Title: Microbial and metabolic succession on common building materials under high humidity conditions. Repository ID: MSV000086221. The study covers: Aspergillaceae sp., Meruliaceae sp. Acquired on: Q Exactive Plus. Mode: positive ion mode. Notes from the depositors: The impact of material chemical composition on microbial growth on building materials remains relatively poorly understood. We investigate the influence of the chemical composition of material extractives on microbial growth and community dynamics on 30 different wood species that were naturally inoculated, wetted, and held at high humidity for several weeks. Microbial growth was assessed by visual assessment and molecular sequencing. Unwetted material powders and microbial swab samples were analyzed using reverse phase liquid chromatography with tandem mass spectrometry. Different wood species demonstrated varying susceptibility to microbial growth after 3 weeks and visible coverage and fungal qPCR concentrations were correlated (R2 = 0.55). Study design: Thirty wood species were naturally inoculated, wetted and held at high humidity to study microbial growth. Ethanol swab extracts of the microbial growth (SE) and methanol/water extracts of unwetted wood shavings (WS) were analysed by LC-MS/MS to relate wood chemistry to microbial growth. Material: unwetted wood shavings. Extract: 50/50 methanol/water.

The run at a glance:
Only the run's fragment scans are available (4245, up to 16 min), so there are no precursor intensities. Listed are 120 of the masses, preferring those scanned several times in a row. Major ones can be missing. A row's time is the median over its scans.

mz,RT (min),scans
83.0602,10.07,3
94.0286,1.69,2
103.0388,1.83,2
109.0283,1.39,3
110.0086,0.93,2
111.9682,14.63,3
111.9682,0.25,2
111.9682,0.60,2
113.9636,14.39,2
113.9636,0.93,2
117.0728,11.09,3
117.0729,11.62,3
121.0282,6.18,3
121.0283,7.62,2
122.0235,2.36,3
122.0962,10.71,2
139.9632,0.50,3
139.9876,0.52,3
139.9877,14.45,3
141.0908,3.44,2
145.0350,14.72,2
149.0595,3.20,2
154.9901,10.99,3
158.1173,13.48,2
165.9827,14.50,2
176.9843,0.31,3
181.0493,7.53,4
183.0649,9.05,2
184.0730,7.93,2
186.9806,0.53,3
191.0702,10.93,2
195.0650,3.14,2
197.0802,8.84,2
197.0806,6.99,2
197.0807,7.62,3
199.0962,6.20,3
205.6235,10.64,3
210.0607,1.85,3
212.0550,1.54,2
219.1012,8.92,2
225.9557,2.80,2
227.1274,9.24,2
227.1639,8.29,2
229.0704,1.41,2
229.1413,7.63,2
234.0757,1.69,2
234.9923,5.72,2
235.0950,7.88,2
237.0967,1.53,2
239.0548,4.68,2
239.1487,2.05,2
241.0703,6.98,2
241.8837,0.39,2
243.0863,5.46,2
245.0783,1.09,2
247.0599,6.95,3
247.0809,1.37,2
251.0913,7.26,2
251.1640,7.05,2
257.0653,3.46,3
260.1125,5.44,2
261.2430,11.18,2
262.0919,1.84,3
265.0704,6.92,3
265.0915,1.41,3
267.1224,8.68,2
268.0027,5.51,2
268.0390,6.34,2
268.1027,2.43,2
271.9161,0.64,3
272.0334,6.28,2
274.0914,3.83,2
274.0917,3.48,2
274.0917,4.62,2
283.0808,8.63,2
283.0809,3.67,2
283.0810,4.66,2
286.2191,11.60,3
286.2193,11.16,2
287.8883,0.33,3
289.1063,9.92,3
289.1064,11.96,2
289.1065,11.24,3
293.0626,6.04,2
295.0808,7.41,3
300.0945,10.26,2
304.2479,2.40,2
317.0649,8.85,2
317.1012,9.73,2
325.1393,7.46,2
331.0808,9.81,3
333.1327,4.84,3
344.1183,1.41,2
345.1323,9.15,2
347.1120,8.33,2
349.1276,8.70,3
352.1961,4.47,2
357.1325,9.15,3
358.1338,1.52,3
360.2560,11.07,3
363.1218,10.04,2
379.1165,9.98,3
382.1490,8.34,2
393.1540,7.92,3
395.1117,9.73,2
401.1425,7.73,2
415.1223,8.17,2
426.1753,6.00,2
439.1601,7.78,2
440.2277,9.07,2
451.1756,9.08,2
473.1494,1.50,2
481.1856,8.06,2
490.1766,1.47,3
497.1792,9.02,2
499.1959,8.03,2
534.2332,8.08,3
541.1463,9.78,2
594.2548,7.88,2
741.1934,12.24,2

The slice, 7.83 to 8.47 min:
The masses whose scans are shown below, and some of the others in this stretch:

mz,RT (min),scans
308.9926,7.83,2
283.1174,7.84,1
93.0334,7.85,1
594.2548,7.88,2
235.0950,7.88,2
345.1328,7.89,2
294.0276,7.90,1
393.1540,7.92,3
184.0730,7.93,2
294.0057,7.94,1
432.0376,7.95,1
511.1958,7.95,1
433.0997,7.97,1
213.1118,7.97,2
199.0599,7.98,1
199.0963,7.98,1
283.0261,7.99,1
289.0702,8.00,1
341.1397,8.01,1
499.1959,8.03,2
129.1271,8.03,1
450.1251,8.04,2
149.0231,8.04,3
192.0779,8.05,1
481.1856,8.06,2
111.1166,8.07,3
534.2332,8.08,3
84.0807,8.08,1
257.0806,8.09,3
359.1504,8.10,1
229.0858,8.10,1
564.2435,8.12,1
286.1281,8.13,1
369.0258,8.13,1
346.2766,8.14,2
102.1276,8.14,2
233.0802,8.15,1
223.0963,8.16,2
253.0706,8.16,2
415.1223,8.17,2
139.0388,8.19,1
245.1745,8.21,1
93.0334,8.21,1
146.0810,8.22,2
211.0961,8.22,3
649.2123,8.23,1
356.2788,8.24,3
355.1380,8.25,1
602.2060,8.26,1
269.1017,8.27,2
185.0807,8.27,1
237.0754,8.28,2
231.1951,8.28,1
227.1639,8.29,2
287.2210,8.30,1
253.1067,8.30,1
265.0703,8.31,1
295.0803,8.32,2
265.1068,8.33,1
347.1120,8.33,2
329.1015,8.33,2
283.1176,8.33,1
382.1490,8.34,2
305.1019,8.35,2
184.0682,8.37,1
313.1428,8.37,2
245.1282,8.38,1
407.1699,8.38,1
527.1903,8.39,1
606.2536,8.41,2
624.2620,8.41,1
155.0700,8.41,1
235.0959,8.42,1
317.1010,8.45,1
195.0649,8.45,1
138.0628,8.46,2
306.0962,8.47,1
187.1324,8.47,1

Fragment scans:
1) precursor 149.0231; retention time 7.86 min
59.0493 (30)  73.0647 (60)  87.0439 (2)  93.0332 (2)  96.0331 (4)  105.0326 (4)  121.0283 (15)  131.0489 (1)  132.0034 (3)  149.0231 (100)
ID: Ion formula probably C8H5O3+. Possibly formed in the source.

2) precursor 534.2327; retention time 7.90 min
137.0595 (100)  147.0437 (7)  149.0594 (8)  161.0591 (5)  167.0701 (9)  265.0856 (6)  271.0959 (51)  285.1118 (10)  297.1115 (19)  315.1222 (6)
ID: C27H36NO10+; most likely C27H32O10 as [M+NH4]+. No structure assigned. Class: Dibenzylbutane lignans.
Possible structures for C27H32O10 [M+NH4]+ (probability): COc1cc(C(O)C(CO)Oc2ccc(C(O)C(CO)c3ccc(O)c(OC)c3)cc2OC)ccc1O 0.44 | COc1cc(C(O)C(CO)Oc2ccc(C(O)C(CO)Oc3ccccc3OC)cc2OC)ccc1O 0.06 | something else 0.50
Annotated peaks: 315.1222: C18H19O5+ | 297.1115: C18H17O4+ | 285.1118: C17H17O4+ | 271.0959: C16H15O4+ | 265.0856: C17H13O3+ | 167.0701: C9H11O3+ | 161.0591: C10H9O2+ | 149.0594: C9H9O2+ | 147.0437: C9H7O2+ | 137.0595: C8H9O2+

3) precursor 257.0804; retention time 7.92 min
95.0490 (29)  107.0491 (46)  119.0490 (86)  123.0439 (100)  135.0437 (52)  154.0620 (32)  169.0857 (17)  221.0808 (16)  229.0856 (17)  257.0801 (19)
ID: The ion is C15H13O4+.
Annotated peaks: 257.0801: precursor | 229.0856: C14H13O3+ | 135.0437: C8H7O2+ | 123.0439: C7H7O2+ | 119.0490: C8H7O+ | 107.0491: C7H7O+ | 95.0490: C6H7O+

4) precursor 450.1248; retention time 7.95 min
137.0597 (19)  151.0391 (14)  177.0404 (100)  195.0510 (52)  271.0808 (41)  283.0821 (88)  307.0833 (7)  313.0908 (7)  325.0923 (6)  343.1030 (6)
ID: Not annotated.

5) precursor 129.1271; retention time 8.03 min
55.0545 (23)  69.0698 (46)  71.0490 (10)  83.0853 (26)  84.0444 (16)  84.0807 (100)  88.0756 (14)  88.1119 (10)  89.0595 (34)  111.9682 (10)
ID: Losses from the precursor: C2H6O to 83.0853. Small ions: 88.1119 C5H14N+, 84.0807 C5H10N+, 83.0853 C6H11+, 69.0698 C5H9+, 55.0545 C4H7+.

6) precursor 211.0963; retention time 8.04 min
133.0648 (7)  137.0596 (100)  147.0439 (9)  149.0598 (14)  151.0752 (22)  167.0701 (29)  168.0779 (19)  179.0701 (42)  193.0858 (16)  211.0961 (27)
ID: C11H15O4+; most likely C11H14O4 as [M+H]+. No structure assigned.
Annotated peaks: 211.0961: precursor | 193.0858: C11H13O3+ | 179.0701: C10H11O3+ | 168.0779: C9H12O3+• | 167.0701: C9H11O3+ | 151.0752: C9H11O2+ | 149.0598: C9H9O2+ | 147.0439: C9H7O2+ | 137.0596: C8H9O2+ | 133.0648: C9H9O+

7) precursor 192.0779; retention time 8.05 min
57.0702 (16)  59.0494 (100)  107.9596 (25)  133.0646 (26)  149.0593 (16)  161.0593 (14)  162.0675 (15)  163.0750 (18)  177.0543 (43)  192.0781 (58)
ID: Losses from the precursor: CH2O to 162.0675. Small ions: 59.0494 C3H7O+, 57.0702 C4H9+.

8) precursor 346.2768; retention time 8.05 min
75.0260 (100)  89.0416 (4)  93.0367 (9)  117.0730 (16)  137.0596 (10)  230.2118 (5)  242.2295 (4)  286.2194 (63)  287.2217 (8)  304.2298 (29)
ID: Candidate ion formulas, none certain: C19H40NO2S+, score 0.25. Losses from the precursor: C3H6 to 304.2298.

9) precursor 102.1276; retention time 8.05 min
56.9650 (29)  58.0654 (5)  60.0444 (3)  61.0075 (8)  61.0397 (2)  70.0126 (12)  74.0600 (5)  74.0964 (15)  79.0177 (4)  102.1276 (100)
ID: The ion is C6H16N+.

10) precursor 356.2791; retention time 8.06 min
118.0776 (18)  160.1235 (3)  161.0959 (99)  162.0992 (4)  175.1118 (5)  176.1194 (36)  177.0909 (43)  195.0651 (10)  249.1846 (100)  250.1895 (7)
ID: Ion formula probably C20H38NO4+.
Annotated peaks: 177.0909: C11H13O2+ | 176.1194: C12H16O+• | 175.1118: C12H15O+ | 161.0959: C11H13O+ | 118.0776: C9H10+•

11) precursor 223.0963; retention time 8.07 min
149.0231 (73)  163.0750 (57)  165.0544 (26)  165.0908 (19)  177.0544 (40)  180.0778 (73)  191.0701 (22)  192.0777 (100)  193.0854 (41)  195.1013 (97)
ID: The ion is C12H15O4+.
Annotated peaks: 195.1013: C11H15O3+ | 193.0854: C11H13O3+ | 192.0777: C11H12O3+• | 191.0701: C11H11O3+ | 180.0778: C10H12O3+• | 177.0544: C10H9O3+ | 165.0908: C10H13O2+ | 165.0544: C9H9O3+ | 163.0750: C10H11O2+ | 149.0231: C8H5O3+

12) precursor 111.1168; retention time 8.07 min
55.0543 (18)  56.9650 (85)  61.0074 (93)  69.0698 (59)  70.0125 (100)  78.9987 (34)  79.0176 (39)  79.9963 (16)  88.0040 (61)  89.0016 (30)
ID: Ion formula probably C8H15+. Possibly formed in the source. Some main peaks are unassigned, so the spectrum may be mixed.

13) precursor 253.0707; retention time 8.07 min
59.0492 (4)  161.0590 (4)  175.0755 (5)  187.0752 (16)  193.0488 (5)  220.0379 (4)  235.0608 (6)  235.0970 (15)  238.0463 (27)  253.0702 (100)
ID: Ion formula probably C12H13O6+.
Possible structures for C12H12O6 [M+H]+ (probability): 3-hydroxy-6,7,8-trimethoxychromen-2-one, COc1cc2cc(O)c(=O)oc2c(OC)c1OC 0.08 | 7-hydroxy-5,6,8-trimethoxychromen-2-one, COc1c(O)c(OC)c2oc(=O)ccc2c1OC 0.07 | something else 0.85
Annotated peaks: 253.0702: precursor | 238.0463: C11H10O6+• | 235.0608: C12H11O5+ | 193.0488: C10H9O4+ | 175.0755: C11H11O2+ | 161.0590: C10H9O2+ | 59.0492: C3H7O+

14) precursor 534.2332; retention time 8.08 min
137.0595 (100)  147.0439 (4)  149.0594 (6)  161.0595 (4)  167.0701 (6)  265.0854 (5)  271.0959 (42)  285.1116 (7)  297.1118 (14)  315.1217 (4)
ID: C27H36NO10+; most likely C27H32O10 as [M+NH4]+. No structure assigned. Class: Dibenzylbutane lignans.
Possible structures for C27H32O10 [M+NH4]+ (probability): COc1cc(C(O)C(CO)Oc2ccc(C(O)C(CO)c3ccc(O)c(OC)c3)cc2OC)ccc1O 0.44 | COc1cc(C(O)C(CO)Oc2ccc(C(O)C(CO)Oc3ccccc3OC)cc2OC)ccc1O 0.06 | something else 0.50
Annotated peaks: 297.1118: C18H17O4+ | 285.1116: C17H17O4+ | 271.0959: C16H15O4+ | 265.0854: C17H13O3+ | 167.0701: C9H11O3+ | 149.0594: C9H9O2+ | 137.0595: C8H9O2+

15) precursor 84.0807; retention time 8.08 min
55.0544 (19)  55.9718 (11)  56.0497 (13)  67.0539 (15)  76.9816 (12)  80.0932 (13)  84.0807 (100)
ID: C5H10N+; most likely C5H9N as [M+H]+. No structure assigned.
Possible structures for C5H9N [M+H]+ (probability): 4-ethyl-2-azabicyclo[1.1.0]butane, CCC1C2NC12 0.20 | 1,4-dimethyl-2-azabicyclo[1.1.0]butane, CC1C2NC12C 0.14 | 1,2,3,6-Tetrahydropyridine, C1=CCNCC1 0.10 | something else 0.56
Annotated peaks: 84.0807: precursor | 67.0539: C5H7+ | 56.0497: C3H6N+ | 55.0544: C4H7+

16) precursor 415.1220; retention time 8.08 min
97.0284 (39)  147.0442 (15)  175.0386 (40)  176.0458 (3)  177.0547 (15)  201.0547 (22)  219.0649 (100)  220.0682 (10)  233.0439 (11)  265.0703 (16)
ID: Ion formula probably C18H23O11+.
Annotated peaks: 265.0703: C13H13O6+ | 233.0439: C12H9O5+ | 219.0649: C12H11O4+ | 201.0547: C12H9O3+ | 177.0547: C10H9O3+ | 175.0386: C10H7O3+ | 147.0442: C9H7O2+ | 97.0284: C5H5O2+

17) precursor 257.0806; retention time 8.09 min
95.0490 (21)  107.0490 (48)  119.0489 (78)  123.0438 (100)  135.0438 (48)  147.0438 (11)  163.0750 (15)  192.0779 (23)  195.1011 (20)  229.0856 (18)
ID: C15H13O4+; most likely C15H12O4 as [M+H]+. No structure assigned.
Annotated peaks: 229.0856: C14H13O3+ | 147.0438: C9H7O2+ | 135.0438: C8H7O2+ | 123.0438: C7H7O2+ | 119.0489: C8H7O+ | 107.0490: C7H7O+ | 95.0490: C6H7O+

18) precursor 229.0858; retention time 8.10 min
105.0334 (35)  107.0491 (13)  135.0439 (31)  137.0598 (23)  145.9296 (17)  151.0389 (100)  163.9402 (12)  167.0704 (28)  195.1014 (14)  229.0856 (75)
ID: C14H13O3+; most likely C14H12O3 as [M+H]+. No structure assigned. Class: Benzene and substituted derivatives.
Possible structures for C14H12O3 [M+H]+ (probability): oxybenzone, COc1ccc(C(=O)c2ccccc2)c(O)c1 0.25 | something else 0.75
Annotated peaks: 229.0856: precursor | 151.0389: C8H7O3+ | 137.0598: C8H9O2+ | 135.0439: C8H7O2+ | 107.0491: C7H7O+ | 105.0334: C7H5O+

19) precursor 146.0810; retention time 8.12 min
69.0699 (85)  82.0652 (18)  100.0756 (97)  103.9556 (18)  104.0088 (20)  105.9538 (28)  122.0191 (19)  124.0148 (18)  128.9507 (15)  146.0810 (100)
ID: C6H12NO3+; most likely C6H11NO3 as [M+H]+. No structure assigned. Class: Carboxylic acids and derivatives.
Possible structures for C6H11NO3 [M+H]+ (probability): CN1CC(O)CC1C(=O)O 0.06 | O=C(O)C1CCC(O)CN1 0.06 | O=C(O)C1CC(O)CCN1 0.03 | something else 0.85
Annotated peaks: 146.0810: precursor | 100.0756: C5H10NO+ | 82.0652: C5H8N+ | 69.0699: C5H9+

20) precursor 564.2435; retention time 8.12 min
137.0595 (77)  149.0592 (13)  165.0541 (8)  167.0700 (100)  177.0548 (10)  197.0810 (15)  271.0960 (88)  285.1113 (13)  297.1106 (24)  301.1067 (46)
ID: C28H38NO11+; most likely C28H34O11 as [M+NH4]+. No structure assigned.
Annotated peaks: 301.1067: C17H17O5+ | 297.1106: C18H17O4+ | 285.1113: C17H17O4+ | 271.0960: C16H15O4+ | 197.0810: C10H13O4+ | 177.0548: C10H9O3+ | 167.0700: C9H11O3+ | 165.0541: C9H9O3+ | 149.0592: C9H9O2+ | 137.0595: C8H9O2+

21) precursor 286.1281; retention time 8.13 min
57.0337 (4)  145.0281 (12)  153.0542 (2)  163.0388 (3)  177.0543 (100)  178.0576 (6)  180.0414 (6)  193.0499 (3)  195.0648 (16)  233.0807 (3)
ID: Ion formula probably C13H20NO6+.
Annotated peaks: 195.0648: C10H11O4+ | 177.0543: C10H9O3+ | 145.0281: C9H5O2+

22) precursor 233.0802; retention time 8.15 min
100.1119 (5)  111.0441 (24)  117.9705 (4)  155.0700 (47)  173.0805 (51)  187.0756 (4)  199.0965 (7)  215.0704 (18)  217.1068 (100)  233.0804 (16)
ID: Ion formula probably C13H13O4+. This spectrum alone may not be enough to confirm it.

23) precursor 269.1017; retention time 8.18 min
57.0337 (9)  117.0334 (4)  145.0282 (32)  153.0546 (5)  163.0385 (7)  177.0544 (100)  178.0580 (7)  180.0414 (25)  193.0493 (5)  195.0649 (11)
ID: C13H17O6+; most likely C13H16O6 as [M+H]+. No structure assigned. Class: Cinnamic acids and derivatives.
Possible structures for C13H16O6 [M+H]+ (probability): COc1cc(C=CC(=O)O)ccc1OCC(O)CO 0.14 | something else 0.86
Annotated peaks: 195.0649: C10H11O4+ | 193.0493: C10H9O4+ | 180.0414: C9H8O4+• | 177.0544: C10H9O3+ | 163.0385: C9H7O3+ | 153.0546: C8H9O3+ | 145.0282: C9H5O2+ | 57.0337: C3H5O+

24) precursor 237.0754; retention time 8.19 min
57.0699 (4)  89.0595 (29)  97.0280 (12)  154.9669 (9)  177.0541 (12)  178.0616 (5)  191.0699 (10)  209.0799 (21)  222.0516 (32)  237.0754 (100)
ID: C12H13O5+; most likely C12H12O5 as [M+H]+. No structure assigned.
Possible structures for C12H12O5 [M+H]+ (probability): 6,7,8-trimethoxychromen-2-one, COc1cc2ccc(=O)oc2c(OC)c1OC 0.12 | something else 0.88
Annotated peaks: 237.0754: precursor | 222.0516: C11H10O5+• | 209.0799: C11H13O4+ | 191.0699: C11H11O3+ | 178.0616: C10H10O3+• | 177.0541: C10H9O3+ | 97.0280: C5H5O2+ | 89.0595: C4H9O2+ | 57.0699: C4H9+

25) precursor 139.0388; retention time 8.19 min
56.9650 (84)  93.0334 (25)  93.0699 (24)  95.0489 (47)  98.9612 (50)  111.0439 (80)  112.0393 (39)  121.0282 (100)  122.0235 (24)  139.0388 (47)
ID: The ion is C7H7O3+.
Annotated peaks: 139.0388: precursor | 121.0282: C7H5O2+ | 111.0439: C6H7O2+ | 95.0489: C6H7O+ | 93.0334: C6H5O+

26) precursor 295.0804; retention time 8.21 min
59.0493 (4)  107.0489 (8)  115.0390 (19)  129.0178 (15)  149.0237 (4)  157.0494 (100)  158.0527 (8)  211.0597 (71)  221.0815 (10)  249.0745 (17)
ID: C14H15O7+; most likely C14H14O7 as [M+H]+. No structure assigned.
Possible structures for C14H14O7 [M+H]+ (probability): COCc1cc(=O)c(O)c(C(CC(=O)O)c2ccco2)o1 (in silico) 0.09 | Pestalotine A, O=C1CC2C=CC(OC3C=COC4OC(=O)CC34)OC2O1 0.05 | Pestalotine B, O=C1CC2C(OC3C=COC4OC(=O)CC34)C=COC2O1 0.04 | something else 0.82
Annotated peaks: 249.0745: C13H13O5+ | 221.0815: C12H13O4+ | 211.0597: C10H11O5+ | 157.0494: C7H9O4+ | 149.0237: C8H5O3+ | 129.0178: C5H5O4+ | 115.0390: C5H7O3+ | 107.0489: C7H7O+

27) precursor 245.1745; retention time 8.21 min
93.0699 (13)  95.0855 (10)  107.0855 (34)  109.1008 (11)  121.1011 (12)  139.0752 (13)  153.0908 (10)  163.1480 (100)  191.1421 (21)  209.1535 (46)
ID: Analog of 3-hydroxylauric acid (CCCCCCCCCC(O)CC(=O)O); mass difference +27.9949, +CO. Formula C13H24O4, [M+H]+. Treat the relationship as a lead only.
Annotated peaks: 209.1535: C13H21O2+ | 191.1421: C13H19O+ | 163.1480: C12H19+ | 121.1011: C9H13+ | 109.1008: C8H13+ | 107.0855: C8H11+ | 95.0855: C7H11+ | 93.0699: C7H9+

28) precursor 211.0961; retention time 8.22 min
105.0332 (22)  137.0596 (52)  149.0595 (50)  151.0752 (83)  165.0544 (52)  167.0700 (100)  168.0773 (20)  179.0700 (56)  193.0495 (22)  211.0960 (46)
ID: The ion is C11H15O4+.
Annotated peaks: 211.0960: precursor | 179.0700: C10H11O3+ | 168.0773: C9H12O3+• | 167.0700: C9H11O3+ | 165.0544: C9H9O3+ | 151.0752: C9H11O2+ | 149.0595: C9H9O2+ | 137.0596: C8H9O2+ | 105.0332: C7H5O+

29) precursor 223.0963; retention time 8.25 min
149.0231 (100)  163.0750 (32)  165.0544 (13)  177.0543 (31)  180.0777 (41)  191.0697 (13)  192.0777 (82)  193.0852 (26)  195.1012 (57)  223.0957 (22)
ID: The ion is C12H15O4+.
Annotated peaks: 223.0957: precursor | 195.1012: C11H15O3+ | 193.0852: C11H13O3+ | 192.0777: C11H12O3+• | 191.0697: C11H11O3+ | 180.0777: C10H12O3+• | 177.0543: C10H9O3+ | 165.0544: C9H9O3+ | 163.0750: C10H11O2+ | 149.0231: C8H5O3+

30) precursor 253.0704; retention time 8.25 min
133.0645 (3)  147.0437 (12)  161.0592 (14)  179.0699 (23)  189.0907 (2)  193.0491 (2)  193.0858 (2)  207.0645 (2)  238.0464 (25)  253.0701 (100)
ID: The ion is C12H13O6+.
Annotated peaks: 253.0701: precursor | 238.0464: C11H10O6+• | 207.0645: C11H11O4+ | 193.0491: C10H9O4+ | 179.0699: C10H11O3+ | 161.0592: C10H9O2+ | 147.0437: C9H7O2+ | 133.0645: C9H9O+

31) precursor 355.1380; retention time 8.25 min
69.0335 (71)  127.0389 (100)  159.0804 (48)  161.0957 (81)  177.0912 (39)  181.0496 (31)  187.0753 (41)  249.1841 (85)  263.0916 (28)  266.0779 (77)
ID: C17H23O8+; most likely C17H22O8 as [M+H]+. No structure assigned.
Annotated peaks: 266.0779: C13H14O6+• | 263.0916: C14H15O5+ | 187.0753: C12H11O2+ | 181.0496: C9H9O4+ | 177.0912: C11H13O2+ | 161.0957: C11H13O+ | 159.0804: C11H11O+ | 127.0389: C6H7O3+ | 69.0335: C4H5O+

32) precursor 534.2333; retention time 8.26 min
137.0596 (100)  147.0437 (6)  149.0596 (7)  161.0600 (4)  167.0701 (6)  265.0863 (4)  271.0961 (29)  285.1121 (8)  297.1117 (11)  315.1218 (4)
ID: C27H36NO10+; most likely C27H32O10 as [M+NH4]+. No structure assigned. Class: Dibenzylbutane lignans.
Possible structures for C27H32O10 [M+NH4]+ (probability): COc1cc(C(O)C(CO)Oc2ccc(C(O)C(CO)c3ccc(O)c(OC)c3)cc2OC)ccc1O 0.44 | COc1cc(C(O)C(CO)Oc2ccc(C(O)C(CO)Oc3ccccc3OC)cc2OC)ccc1O 0.06 | something else 0.50
Annotated peaks: 315.1218: C18H19O5+ | 297.1117: C18H17O4+ | 285.1121: C17H17O4+ | 271.0961: C16H15O4+ | 265.0863: C17H13O3+ | 167.0701: C9H11O3+ | 161.0600: C10H9O2+ | 149.0596: C9H9O2+ | 147.0437: C9H7O2+ | 137.0596: C8H9O2+

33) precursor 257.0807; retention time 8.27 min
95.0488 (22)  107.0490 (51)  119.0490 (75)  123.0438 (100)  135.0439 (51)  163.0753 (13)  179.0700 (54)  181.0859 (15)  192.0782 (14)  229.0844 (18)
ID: C15H13O4+; most likely C15H12O4 as [M+H]+. No structure assigned.
Annotated peaks: 229.0844: C14H13O3+ | 135.0439: C8H7O2+ | 123.0438: C7H7O2+ | 119.0490: C8H7O+ | 107.0490: C7H7O+ | 95.0488: C6H7O+

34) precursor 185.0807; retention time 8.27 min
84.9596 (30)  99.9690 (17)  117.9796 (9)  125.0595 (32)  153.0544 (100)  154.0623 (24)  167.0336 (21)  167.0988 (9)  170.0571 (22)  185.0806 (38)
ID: C9H13O4+; most likely C9H12O4 as [M+H]+. No structure assigned.
Annotated peaks: 185.0806: precursor | 170.0571: C8H10O4+• | 154.0623: C8H10O3+• | 153.0544: C8H9O3+ | 125.0595: C7H9O2+

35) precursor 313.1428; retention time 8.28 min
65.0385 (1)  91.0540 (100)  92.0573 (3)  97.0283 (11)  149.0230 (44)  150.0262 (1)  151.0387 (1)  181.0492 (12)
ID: [M+H]+ of C19H20O4: Benzyl butyl phthalate, CCCCOC(=O)c1ccccc1C(=O)OCc1ccccc1, or an isomer much like it. Class: Benzene and substituted derivatives.
Possible structures for C19H20O4 [M+H]+ (probability): Benzyl butyl phthalate, CCCCOC(=O)c1ccccc1C(=O)OCc1ccccc1 0.42 | something else 0.58
Annotated peaks: 181.0492: C9H9O4+ | 149.0230: C8H5O3+ | 97.0283: C5H5O2+ | 91.0540: C7H7+

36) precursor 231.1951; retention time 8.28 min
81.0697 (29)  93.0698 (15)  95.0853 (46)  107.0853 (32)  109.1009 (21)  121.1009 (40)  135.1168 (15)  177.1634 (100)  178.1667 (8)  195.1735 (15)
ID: C13H27O3+; most likely C13H26O3 as [M+H]+. No structure assigned.
Annotated peaks: 195.1735: C13H23O+ | 177.1634: C13H21+ | 135.1168: C10H15+ | 121.1009: C9H13+ | 109.1009: C8H13+ | 107.0853: C8H11+ | 95.0853: C7H11+ | 93.0698: C7H9+ | 81.0697: C6H9+

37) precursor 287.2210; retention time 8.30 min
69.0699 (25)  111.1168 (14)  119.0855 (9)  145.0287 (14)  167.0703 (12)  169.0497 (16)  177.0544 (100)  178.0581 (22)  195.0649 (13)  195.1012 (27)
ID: Ion formula probably C16H31O4+. Some main peaks are unassigned, so the spectrum may be mixed.

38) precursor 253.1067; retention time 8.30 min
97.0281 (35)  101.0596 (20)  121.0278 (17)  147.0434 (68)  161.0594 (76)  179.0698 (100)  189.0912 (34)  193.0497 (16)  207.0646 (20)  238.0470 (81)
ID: C13H17O5+; most likely C13H16O5 as [M+H]+. No structure assigned.
Annotated peaks: 207.0646: C11H11O4+ | 193.0497: C10H9O4+ | 189.0912: C12H13O2+ | 179.0698: C10H11O3+ | 161.0594: C10H9O2+ | 147.0434: C9H7O2+ | 121.0278: C7H5O2+ | 101.0596: C5H9O2+ | 97.0281: C5H5O2+

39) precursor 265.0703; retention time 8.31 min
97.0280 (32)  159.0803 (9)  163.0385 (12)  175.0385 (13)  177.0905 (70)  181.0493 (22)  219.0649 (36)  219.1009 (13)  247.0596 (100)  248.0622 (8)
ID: The ion is C13H13O6+.
Annotated peaks: 247.0596: C13H11O5+ | 219.0649: C12H11O4+ | 181.0493: C9H9O4+ | 177.0905: C11H13O2+ | 175.0385: C10H7O3+ | 163.0385: C9H7O3+ | 159.0803: C11H11O+ | 97.0280: C5H5O2+

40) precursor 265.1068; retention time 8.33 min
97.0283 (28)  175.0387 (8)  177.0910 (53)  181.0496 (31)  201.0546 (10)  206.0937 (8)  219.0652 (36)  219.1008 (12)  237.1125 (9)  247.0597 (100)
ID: C14H17O5+; most likely C14H16O5 as [M+H]+. No structure assigned.
Annotated peaks: 237.1125: C13H17O4+ | 219.1008: C13H15O3+ | 219.0652: C12H11O4+ | 201.0546: C12H9O3+ | 181.0496: C9H9O4+ | 177.0910: C11H13O2+ | 175.0387: C10H7O3+ | 97.0283: C5H5O2+

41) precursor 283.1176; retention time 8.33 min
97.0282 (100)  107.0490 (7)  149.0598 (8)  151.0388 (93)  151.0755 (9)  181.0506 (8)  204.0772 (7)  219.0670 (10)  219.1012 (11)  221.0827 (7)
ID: C14H19O6+; most likely C14H18O6 as [M+H]+. No structure assigned.
Annotated peaks: 219.1012: C13H15O3+ | 151.0755: C9H11O2+ | 151.0388: C8H7O3+ | 149.0598: C9H9O2+ | 107.0490: C7H7O+ | 97.0282: C5H5O2+

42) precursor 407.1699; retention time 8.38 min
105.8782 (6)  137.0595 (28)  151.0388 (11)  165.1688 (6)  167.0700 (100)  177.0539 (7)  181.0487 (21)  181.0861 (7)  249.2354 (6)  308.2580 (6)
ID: Ion formula probably C21H27O8+.
Annotated peaks: 181.0861: C10H13O3+ | 181.0487: C9H9O4+ | 177.0539: C10H9O3+ | 167.0700: C9H11O3+ | 151.0388: C8H7O3+ | 137.0595: C8H9O2+

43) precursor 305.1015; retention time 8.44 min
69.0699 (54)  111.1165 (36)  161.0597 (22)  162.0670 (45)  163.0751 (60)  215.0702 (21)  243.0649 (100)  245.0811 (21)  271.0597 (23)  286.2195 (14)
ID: Elutes with scan 41, and together they fit one molecule, C14H18O6, as [M+H]+ there and [M+Na]+ here. Without that clue: Ion formula probably C16H17O6+.
Annotated peaks: 271.0597: C15H11O5+ | 245.0811: C14H13O4+ | 243.0649: C14H11O4+ | 215.0702: C13H11O3+ | 163.0751: C10H11O2+ | 162.0670: C10H10O2+• | 161.0597: C10H9O2+ | 69.0699: C5H9+

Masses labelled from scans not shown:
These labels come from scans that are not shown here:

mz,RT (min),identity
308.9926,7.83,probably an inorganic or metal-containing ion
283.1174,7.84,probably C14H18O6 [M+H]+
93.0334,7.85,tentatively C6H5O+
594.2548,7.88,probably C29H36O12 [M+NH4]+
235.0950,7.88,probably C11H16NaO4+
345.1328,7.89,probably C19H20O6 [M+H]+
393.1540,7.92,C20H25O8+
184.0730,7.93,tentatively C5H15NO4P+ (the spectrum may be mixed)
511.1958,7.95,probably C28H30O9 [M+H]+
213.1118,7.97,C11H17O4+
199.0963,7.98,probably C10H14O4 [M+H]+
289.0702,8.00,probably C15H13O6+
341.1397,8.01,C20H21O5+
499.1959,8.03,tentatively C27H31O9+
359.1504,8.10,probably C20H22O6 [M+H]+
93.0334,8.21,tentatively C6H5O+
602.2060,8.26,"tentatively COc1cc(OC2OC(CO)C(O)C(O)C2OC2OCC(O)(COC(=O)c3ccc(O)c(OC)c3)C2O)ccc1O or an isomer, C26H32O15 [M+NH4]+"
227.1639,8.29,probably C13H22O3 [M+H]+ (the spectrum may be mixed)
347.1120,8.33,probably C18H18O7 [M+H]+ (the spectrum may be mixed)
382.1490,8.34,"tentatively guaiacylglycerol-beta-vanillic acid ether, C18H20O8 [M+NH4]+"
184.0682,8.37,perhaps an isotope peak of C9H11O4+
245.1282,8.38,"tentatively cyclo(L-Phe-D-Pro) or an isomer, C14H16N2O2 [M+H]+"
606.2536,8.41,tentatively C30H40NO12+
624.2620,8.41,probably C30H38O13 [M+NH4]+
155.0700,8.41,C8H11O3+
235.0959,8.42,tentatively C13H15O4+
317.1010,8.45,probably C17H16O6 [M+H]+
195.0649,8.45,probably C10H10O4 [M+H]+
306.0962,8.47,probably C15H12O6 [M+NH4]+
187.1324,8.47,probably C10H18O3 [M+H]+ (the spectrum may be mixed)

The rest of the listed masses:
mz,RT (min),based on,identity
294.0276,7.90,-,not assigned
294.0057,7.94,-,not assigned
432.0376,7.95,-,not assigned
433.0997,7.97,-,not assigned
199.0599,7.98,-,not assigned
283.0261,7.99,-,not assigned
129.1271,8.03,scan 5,not assigned
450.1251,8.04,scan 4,not assigned
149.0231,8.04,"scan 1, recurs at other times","tentatively C8H5O3+ (perhaps background, or a peak's tail)"
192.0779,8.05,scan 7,not assigned
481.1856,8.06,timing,probably [M+H-2H2O]+ of the molecule that gives 534.2332 (C27H32O10)
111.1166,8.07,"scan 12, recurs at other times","tentatively C8H15+ (the spectrum may be mixed) (perhaps background, or a peak's tail)"
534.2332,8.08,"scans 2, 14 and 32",probably C27H32O10 [M+NH4]+
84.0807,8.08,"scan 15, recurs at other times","probably C5H9N [M+H]+ (perhaps background, or a peak's tail)"
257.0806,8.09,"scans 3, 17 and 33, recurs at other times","probably C15H12O4 [M+H]+ (perhaps background, or a peak's tail)"
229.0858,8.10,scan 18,probably C14H12O3 [M+H]+
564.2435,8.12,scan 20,probably C28H34O11 [M+NH4]+
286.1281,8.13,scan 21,tentatively C13H20NO6+
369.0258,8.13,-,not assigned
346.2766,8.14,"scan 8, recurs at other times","not assigned (perhaps background, or a peak's tail)"
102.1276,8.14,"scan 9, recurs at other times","probably C6H16N+ (perhaps background, or a peak's tail)"
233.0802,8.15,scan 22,tentatively C13H13O4+
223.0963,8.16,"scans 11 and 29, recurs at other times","C12H15O4+ (perhaps background, or a peak's tail)"
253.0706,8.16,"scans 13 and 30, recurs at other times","tentatively C12H13O6+ (perhaps background, or a peak's tail)"
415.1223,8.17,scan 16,tentatively C18H23O11+
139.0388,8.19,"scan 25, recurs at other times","C7H7O3+ (perhaps background, or a peak's tail)"
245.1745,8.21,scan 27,probably C13H24O4 [M+H]+
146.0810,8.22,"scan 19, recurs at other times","probably C6H11NO3 [M+H]+ (perhaps background, or a peak's tail)"
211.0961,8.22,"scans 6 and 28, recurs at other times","probably C11H14O4 [M+H]+ (perhaps background, or a peak's tail)"
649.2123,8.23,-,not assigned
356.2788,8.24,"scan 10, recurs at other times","tentatively C20H38NO4+ (perhaps background, or a peak's tail)"
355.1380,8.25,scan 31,probably C17H22O8 [M+H]+
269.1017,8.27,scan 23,probably C13H16O6 [M+H]+
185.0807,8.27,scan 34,probably C9H12O4 [M+H]+
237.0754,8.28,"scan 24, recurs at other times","probably C12H12O5 [M+H]+ (perhaps background, or a peak's tail)"
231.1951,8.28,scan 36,probably C13H26O3 [M+H]+
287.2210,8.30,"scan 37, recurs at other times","tentatively C16H31O4+ (the spectrum may be mixed) (perhaps background, or a peak's tail)"
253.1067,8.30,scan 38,probably C13H16O5 [M+H]+
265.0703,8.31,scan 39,C13H13O6+
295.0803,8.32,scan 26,probably C14H14O7 [M+H]+
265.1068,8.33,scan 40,probably C14H16O5 [M+H]+
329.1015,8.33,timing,probably [M+H-2H2O]+ of the molecule that gives 382.1490 (tentatively guaiacylglycerol-beta-vanillic acid ether)
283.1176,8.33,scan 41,probably C14H18O6 [M+H]+
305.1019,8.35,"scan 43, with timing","tentatively C16H17O6+, though it may just be [M+Na]+ of the molecule that gives 283.1176 (C14H18O6)"
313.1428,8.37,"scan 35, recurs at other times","Benzyl butyl phthalate or an isomer, C19H20O4 [M+H]+, usually a lab contaminant (perhaps background, or a peak's tail)"
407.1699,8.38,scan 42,tentatively C21H27O8+
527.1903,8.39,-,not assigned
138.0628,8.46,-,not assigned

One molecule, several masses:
- At 8.08 min, 2 masses probably come from one molecule, C27H32O10: 534.2332 [M+NH4]+ and 481.1856 [M+H-2H2O]+.
- At 8.34 min, 2 masses probably come from one molecule, tentatively guaiacylglycerol-beta-vanillic acid ether (C18H20O8): 382.1490 [M+NH4]+ and 329.1015 [M+H-2H2O]+.